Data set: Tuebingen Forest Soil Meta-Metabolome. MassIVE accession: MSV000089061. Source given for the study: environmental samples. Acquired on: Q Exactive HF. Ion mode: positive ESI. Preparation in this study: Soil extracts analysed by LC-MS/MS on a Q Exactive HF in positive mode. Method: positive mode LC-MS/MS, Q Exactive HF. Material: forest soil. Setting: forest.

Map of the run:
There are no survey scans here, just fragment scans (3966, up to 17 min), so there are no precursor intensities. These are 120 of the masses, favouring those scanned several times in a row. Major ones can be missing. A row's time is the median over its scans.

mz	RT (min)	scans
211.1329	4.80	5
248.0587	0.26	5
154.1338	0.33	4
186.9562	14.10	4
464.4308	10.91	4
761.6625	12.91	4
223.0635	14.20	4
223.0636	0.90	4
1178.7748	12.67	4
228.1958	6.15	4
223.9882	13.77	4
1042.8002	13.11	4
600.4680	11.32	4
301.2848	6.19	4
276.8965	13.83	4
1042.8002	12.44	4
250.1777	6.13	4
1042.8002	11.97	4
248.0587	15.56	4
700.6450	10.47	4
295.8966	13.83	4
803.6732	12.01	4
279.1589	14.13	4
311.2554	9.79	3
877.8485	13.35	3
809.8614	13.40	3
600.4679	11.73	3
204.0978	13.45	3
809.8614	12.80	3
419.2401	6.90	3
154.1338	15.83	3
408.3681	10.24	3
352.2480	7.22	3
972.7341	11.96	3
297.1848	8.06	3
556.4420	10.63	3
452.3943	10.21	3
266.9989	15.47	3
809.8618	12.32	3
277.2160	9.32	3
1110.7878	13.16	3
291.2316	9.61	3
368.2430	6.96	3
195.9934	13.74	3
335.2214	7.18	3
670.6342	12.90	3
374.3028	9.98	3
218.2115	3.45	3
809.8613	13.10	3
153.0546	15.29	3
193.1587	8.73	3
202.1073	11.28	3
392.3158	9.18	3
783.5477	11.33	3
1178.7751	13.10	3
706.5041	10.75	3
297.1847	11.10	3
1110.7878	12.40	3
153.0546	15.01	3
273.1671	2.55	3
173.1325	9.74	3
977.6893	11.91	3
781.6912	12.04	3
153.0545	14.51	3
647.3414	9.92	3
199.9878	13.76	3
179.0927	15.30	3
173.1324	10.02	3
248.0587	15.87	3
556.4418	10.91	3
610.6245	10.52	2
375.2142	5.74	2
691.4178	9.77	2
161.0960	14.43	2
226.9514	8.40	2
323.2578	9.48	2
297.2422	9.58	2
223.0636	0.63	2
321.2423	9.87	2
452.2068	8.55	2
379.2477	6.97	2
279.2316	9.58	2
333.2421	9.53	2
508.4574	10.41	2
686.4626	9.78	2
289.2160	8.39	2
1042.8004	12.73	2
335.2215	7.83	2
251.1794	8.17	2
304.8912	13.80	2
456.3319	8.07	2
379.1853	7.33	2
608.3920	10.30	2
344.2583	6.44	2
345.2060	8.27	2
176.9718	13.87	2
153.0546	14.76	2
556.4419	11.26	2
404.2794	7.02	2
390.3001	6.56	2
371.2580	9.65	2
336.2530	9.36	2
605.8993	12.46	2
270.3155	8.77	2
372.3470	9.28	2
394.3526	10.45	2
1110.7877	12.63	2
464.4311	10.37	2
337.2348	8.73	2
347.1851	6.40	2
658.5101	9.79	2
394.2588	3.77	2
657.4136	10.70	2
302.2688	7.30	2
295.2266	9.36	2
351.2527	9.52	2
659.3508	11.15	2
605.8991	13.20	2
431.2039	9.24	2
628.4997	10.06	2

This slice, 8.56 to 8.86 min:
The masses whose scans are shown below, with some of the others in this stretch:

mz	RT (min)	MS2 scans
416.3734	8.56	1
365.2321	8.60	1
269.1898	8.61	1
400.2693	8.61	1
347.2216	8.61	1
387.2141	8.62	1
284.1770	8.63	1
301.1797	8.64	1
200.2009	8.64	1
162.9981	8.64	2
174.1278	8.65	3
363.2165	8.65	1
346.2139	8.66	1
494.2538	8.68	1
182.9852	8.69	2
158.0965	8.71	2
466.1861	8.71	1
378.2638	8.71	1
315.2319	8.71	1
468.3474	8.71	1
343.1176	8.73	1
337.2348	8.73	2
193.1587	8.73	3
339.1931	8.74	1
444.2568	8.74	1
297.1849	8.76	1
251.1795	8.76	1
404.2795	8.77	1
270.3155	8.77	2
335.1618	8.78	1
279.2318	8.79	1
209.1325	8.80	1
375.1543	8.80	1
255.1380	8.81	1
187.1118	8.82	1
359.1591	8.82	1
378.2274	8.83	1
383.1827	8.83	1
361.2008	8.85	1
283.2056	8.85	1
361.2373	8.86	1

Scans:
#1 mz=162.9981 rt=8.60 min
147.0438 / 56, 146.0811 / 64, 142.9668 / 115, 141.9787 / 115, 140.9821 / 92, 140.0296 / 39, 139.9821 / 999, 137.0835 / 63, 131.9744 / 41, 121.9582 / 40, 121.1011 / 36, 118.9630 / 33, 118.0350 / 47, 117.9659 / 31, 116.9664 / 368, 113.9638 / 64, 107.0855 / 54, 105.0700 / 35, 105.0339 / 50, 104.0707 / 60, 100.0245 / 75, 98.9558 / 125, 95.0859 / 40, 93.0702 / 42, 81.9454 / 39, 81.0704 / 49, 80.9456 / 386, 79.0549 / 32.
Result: Reads as inorganic or metal-containing ion. Confidence 0.80.

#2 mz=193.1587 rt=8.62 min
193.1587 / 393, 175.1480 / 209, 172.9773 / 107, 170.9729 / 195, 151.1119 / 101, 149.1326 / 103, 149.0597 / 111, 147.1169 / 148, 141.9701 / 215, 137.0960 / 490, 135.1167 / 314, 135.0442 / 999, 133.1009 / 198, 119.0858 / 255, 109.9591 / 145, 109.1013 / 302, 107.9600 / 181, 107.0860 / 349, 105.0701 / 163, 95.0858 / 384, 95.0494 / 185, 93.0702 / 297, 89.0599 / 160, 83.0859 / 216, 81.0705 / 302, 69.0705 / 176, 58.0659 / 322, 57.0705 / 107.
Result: Mass differences fit H2O to 175.1480, C3H6 to 151.1119, C2H6O to 147.1169, C4H8 to 137.0960. Fragment formulas: 137.0960 C9H13O+, 135.1167 C10H15+, 109.1013 C8H13+, 107.0860 C8H11+, 95.0858 C7H11+, 81.0705 C6H9+. Ion C13H21O+, likely [M+H]+ of C13H20O; structure open. Confidence 0.80.

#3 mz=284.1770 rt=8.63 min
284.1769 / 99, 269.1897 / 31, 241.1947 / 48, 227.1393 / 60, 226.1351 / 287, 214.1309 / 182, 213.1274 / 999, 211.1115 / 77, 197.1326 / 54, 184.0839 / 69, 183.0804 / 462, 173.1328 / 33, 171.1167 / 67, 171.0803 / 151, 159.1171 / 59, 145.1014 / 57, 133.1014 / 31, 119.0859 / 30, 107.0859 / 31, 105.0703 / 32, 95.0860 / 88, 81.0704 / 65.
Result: Fragments with one fitting formula: 171.1167 C13H15+, 171.0803 C12H11O+, 159.1171 C12H15+, 95.0860 C7H11+, 81.0704 C6H9+.

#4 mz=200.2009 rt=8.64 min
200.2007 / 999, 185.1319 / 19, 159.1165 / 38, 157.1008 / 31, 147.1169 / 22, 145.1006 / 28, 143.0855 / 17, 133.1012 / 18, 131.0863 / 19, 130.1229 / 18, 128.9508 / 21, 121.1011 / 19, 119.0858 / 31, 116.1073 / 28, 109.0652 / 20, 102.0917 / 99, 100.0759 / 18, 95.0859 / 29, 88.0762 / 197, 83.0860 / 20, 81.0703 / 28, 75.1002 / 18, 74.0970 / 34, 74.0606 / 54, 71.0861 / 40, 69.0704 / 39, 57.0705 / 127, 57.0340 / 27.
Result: Assigned product ions: 102.0917 C5H12NO+, 88.0762 C4H10NO+, 57.0705 C4H9+. Ion C12H26NO+, likely [M+H]+ of C12H25NO; structure open. Confidence 0.92.
Chance of each structure for C12H25NO [M+H]+: Dodecanamide, CCCCCCCCCCCC(N)=O: 0.38; N,N-Dimethyldecanamide, CCCCCCCCCC(=O)N(C)C: 0.06; not listed: 0.56

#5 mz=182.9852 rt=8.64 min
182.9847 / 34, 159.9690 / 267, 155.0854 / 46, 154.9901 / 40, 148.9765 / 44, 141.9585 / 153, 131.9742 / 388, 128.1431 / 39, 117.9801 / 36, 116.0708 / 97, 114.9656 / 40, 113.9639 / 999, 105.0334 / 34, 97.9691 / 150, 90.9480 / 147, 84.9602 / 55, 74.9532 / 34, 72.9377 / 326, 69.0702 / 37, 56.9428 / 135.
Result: Reads as inorganic or metal-containing ion. Confidence 0.80.

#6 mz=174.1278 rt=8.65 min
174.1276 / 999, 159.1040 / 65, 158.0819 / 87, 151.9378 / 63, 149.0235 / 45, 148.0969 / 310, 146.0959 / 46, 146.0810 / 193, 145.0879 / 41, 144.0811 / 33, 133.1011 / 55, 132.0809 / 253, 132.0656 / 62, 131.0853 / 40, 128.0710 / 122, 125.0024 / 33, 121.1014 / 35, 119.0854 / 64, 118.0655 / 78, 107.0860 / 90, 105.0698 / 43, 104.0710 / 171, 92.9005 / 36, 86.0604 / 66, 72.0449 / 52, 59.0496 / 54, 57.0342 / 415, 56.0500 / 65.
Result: Mass differences fit C2H4 to 146.0959, C3H6 to 132.0809, C4H8 to 118.0655. Fragment formulas: 133.1011 C10H13+, 132.0809 C9H10N+, 119.0854 C9H11+, 118.0655 C8H8N+, 107.0860 C8H11+, 56.0500 C3H6N+. Tentative composition C12H16N+.

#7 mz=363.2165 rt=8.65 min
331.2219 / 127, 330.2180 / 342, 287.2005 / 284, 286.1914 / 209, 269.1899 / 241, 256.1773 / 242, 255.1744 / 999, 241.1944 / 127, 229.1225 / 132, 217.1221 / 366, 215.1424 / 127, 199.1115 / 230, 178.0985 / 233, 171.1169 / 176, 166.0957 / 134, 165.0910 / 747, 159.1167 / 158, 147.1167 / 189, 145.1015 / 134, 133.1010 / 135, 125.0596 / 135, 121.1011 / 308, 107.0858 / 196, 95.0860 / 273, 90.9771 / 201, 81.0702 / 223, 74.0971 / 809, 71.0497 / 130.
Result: Assigned ions: 255.1744 C18H23O+, 165.0910 C10H13O2+. Ion C21H31O5+, likely [M+H]+ of C21H30O5; structure open. Confidence 0.94.

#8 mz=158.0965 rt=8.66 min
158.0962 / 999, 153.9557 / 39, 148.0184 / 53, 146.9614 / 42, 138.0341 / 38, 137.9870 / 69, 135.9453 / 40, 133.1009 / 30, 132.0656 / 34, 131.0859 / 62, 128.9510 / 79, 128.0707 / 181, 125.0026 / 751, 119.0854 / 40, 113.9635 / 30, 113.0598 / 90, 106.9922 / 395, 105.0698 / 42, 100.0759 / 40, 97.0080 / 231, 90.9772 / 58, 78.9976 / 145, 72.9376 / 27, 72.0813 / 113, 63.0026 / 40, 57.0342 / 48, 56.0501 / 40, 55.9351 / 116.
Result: Fragments with one fitting formula: 131.0859 C10H11+, 105.0698 C8H9+.

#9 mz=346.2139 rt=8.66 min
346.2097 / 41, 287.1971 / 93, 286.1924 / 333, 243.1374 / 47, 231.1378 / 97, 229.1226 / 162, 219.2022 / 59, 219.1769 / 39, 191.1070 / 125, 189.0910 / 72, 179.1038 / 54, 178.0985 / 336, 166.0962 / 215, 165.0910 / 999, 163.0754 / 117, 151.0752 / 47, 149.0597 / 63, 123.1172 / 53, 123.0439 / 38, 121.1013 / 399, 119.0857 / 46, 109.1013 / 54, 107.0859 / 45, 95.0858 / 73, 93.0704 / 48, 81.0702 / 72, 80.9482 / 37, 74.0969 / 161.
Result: Mass differences fit C2H4O2 to 286.1924. Fragments with one fitting formula: 121.1013 C9H13+, 109.1013 C8H13+, 95.0858 C7H11+, 81.0702 C6H9+, 74.0969 C4H12N+.

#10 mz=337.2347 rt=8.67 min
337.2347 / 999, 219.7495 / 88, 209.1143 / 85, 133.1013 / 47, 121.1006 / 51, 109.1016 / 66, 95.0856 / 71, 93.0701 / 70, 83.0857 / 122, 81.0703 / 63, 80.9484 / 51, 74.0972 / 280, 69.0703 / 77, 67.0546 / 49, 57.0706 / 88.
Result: Tentative composition C18H34NaO4+. This spectrum alone may not be enough to confirm it. Confidence 0.67.

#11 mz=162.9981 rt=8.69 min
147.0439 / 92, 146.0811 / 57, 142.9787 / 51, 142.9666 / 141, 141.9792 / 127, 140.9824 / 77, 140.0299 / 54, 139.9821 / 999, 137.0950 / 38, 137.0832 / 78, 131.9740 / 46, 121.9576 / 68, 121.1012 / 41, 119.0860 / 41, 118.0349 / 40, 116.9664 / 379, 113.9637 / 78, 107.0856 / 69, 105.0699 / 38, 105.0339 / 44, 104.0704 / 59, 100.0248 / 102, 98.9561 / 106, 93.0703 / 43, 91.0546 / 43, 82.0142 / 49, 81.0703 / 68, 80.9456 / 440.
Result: Reads as inorganic or metal-containing ion. Confidence 0.80.

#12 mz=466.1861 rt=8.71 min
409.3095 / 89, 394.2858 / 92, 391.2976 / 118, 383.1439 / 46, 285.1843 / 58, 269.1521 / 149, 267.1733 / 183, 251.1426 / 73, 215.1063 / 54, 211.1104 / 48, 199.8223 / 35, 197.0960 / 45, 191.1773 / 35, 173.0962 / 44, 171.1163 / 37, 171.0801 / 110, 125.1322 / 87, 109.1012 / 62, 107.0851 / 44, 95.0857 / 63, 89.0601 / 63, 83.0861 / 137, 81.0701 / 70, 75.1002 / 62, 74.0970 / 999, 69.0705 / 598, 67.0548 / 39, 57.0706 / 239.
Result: Fragments with one fitting formula: 95.0857 C7H11+, 89.0601 C4H9O2+, 83.0861 C6H11+, 81.0701 C6H9+, 74.0970 C4H12N+.

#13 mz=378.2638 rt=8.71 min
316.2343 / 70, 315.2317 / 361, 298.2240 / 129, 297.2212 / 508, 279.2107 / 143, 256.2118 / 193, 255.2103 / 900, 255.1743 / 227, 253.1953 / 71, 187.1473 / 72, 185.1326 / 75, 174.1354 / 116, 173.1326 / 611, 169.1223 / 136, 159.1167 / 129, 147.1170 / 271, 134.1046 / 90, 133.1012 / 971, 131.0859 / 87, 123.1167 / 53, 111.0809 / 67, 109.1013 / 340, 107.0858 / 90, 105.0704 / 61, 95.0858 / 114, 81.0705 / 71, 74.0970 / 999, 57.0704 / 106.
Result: Fragment formulas: 297.2212 C21H29O+, 255.2103 C19H27+, 173.1326 C13H17+, 133.1012 C10H13+. The ion is C22H36NO4+. Confidence 1.00.

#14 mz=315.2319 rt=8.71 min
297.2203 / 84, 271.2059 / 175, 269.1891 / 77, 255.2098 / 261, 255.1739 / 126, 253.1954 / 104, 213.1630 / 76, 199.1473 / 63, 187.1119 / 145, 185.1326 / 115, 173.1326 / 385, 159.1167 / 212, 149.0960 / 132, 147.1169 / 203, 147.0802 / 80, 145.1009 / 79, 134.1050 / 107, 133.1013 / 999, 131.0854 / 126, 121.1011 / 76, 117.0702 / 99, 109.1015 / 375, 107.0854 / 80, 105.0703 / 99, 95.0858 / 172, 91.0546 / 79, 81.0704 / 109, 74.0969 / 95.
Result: Fragments: 271.2059 C19H27O+, 173.1326 C13H17+, 159.1167 C12H15+, 147.1169 C11H15+, 133.1013 C10H13+, 109.1015 C8H13+. The ion is C21H31O2+. Confidence 1.00. Likely class: Prenol lipids.

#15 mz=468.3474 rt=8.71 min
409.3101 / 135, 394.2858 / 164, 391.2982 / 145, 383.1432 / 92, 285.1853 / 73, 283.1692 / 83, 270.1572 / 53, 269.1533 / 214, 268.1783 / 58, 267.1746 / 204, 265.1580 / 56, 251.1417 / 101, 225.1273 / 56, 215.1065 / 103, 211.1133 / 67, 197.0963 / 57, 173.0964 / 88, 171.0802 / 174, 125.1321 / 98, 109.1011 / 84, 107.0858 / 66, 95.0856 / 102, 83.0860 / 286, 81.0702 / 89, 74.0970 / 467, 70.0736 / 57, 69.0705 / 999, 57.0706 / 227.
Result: Fragment formulas: 269.1533 C18H21O2+, 267.1746 C19H23O+, 83.0860 C6H11+, 74.0970 C4H12N+, 69.0705 C5H9+, 57.0706 C4H9+. Tentative composition C30H46NO3+. Confidence 0.57.

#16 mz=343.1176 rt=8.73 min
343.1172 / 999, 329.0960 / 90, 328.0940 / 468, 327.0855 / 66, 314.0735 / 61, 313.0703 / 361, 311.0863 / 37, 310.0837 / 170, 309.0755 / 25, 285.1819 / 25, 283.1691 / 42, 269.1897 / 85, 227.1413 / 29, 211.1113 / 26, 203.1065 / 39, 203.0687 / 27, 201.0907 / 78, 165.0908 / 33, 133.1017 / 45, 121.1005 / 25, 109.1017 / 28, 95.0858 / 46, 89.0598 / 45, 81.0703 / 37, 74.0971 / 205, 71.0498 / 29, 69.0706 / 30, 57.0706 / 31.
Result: Fragment formulas: 313.0703 C17H13O6+, 201.0907 C13H13O2+. Ion C19H19O6+, likely [M+H]+ of C19H18O6; structure open. Confidence 0.97.

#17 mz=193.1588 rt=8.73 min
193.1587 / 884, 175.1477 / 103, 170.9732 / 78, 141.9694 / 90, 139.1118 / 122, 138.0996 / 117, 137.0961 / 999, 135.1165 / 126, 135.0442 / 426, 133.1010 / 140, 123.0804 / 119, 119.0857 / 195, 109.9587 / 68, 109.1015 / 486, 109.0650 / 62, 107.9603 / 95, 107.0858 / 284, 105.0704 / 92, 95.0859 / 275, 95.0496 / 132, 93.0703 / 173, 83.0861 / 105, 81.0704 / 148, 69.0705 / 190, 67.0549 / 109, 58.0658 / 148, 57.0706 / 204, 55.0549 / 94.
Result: Mass differences fit H2O to 175.1477, C4H8 to 137.0961. Assigned ions: 137.0961 C9H13O+, 109.1015 C8H13+, 107.0858 C8H11+. Ion C13H21O+, likely [M+H]+ of C13H20O; structure open. Confidence 0.80.

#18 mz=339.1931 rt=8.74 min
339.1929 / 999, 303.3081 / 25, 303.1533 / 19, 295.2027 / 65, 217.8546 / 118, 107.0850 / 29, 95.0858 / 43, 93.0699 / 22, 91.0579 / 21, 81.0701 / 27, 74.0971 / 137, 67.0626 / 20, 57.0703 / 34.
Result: The ion is C20H28NaO3+. This scan alone may not settle the call.

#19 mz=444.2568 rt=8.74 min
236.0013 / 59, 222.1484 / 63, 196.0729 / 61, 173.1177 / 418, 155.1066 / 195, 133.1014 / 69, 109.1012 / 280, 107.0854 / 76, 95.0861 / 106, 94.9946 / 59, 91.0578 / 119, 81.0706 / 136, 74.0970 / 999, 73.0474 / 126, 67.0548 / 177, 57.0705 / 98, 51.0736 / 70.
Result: Fragments with one fitting formula: 173.1177 C9H17O3+, 155.1066 C9H15O2+, 109.1012 C8H13+, 74.0970 C4H12N+, 67.0548 C5H7+. Ranked ion formulas (unconfirmed): C26H38NO3S+, score 0.32.

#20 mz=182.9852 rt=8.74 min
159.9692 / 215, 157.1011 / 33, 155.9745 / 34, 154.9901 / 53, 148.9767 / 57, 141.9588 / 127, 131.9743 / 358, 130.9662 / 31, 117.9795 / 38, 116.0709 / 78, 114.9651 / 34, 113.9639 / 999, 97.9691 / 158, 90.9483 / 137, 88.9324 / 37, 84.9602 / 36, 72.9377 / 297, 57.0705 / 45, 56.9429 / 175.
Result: Reads as inorganic or metal-containing ion. Confidence 0.80.

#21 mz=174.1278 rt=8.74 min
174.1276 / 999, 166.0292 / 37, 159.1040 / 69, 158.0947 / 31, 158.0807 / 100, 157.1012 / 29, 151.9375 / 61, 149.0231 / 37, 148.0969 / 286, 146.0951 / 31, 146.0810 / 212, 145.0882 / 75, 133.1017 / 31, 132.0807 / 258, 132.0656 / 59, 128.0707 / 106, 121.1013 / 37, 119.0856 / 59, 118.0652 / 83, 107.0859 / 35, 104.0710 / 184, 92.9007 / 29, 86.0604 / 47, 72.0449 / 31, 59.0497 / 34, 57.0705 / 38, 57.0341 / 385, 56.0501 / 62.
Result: Mass differences fit C3H6 to 132.0807, C4H8 to 118.0652. Tentative composition C12H16N+.

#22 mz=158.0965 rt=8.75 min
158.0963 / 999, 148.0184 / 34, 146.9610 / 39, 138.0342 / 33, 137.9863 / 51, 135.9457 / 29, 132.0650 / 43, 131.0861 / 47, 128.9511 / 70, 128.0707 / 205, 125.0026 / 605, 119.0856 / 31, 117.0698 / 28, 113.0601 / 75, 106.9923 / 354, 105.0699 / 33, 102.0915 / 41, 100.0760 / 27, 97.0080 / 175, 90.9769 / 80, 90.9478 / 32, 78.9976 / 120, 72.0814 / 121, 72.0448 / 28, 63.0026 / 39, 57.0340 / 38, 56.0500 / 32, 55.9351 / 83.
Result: Fragments with one fitting formula: 131.0861 C10H11+, 105.0699 C8H9+, 56.0500 C3H6N+.

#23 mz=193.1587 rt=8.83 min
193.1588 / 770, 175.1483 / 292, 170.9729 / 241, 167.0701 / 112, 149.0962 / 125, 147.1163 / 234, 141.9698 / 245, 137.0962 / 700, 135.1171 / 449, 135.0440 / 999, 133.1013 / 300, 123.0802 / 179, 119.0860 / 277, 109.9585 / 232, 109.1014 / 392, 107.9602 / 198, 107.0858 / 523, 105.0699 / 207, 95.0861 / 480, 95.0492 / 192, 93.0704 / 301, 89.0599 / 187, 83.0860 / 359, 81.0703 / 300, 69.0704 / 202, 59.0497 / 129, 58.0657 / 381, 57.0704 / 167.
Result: Mass differences fit H2O to 175.1483, C2H6O to 147.1163, C4H8 to 137.0962. Assigned ions: 137.0962 C9H13O+, 107.0858 C8H11+, 95.0861 C7H11+. Ion C13H21O+, likely [M+H]+ of C13H20O; structure open. Confidence 0.80.

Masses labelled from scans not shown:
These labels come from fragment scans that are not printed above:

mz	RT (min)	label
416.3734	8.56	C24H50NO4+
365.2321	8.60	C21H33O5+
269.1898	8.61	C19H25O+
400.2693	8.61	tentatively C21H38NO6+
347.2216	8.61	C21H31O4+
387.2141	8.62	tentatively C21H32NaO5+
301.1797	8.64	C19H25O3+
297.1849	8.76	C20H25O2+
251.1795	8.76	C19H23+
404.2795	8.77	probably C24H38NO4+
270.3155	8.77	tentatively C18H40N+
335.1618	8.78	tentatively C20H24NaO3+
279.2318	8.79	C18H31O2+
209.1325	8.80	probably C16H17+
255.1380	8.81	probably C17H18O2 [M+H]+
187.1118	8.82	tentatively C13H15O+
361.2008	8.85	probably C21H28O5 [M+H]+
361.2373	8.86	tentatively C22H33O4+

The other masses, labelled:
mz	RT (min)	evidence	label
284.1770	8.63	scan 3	unlabelled
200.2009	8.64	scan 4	probably C12H25NO [M+H]+
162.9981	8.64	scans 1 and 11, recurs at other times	probably an inorganic or metal-containing ion (perhaps background, or a peak's tail)
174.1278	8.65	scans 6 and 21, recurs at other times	tentatively C12H16N+ (perhaps background, or a peak's tail)
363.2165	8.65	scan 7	probably C21H30O5 [M+H]+
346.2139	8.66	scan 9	unlabelled
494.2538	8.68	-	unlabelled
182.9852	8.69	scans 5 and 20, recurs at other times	probably an inorganic or metal-containing ion (perhaps background, or a peak's tail)
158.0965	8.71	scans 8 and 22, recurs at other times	unlabelled (perhaps background, or a peak's tail)
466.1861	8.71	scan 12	unlabelled
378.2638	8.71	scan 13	C22H36NO4+
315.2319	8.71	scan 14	C21H31O2+
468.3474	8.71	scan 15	tentatively C30H46NO3+
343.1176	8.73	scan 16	probably C19H18O6 [M+H]+
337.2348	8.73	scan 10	tentatively C18H34NaO4+
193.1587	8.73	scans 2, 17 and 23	probably C13H20O [M+H]+
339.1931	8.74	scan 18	probably C20H28NaO3+
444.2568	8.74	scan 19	unlabelled
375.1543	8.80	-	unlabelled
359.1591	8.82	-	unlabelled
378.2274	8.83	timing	probably [M+NH4]+ of the molecule that gives 361.2008 (C21H28O5)
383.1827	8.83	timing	probably [M+Na]+ of the molecule that gives 361.2008 (C21H28O5)
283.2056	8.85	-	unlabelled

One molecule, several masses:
- At 8.85 min, 3 masses probably come from one molecule, C21H28O5: 361.2008 [M+H]+, 383.1827 [M+Na]+ and 378.2274 [M+NH4]+.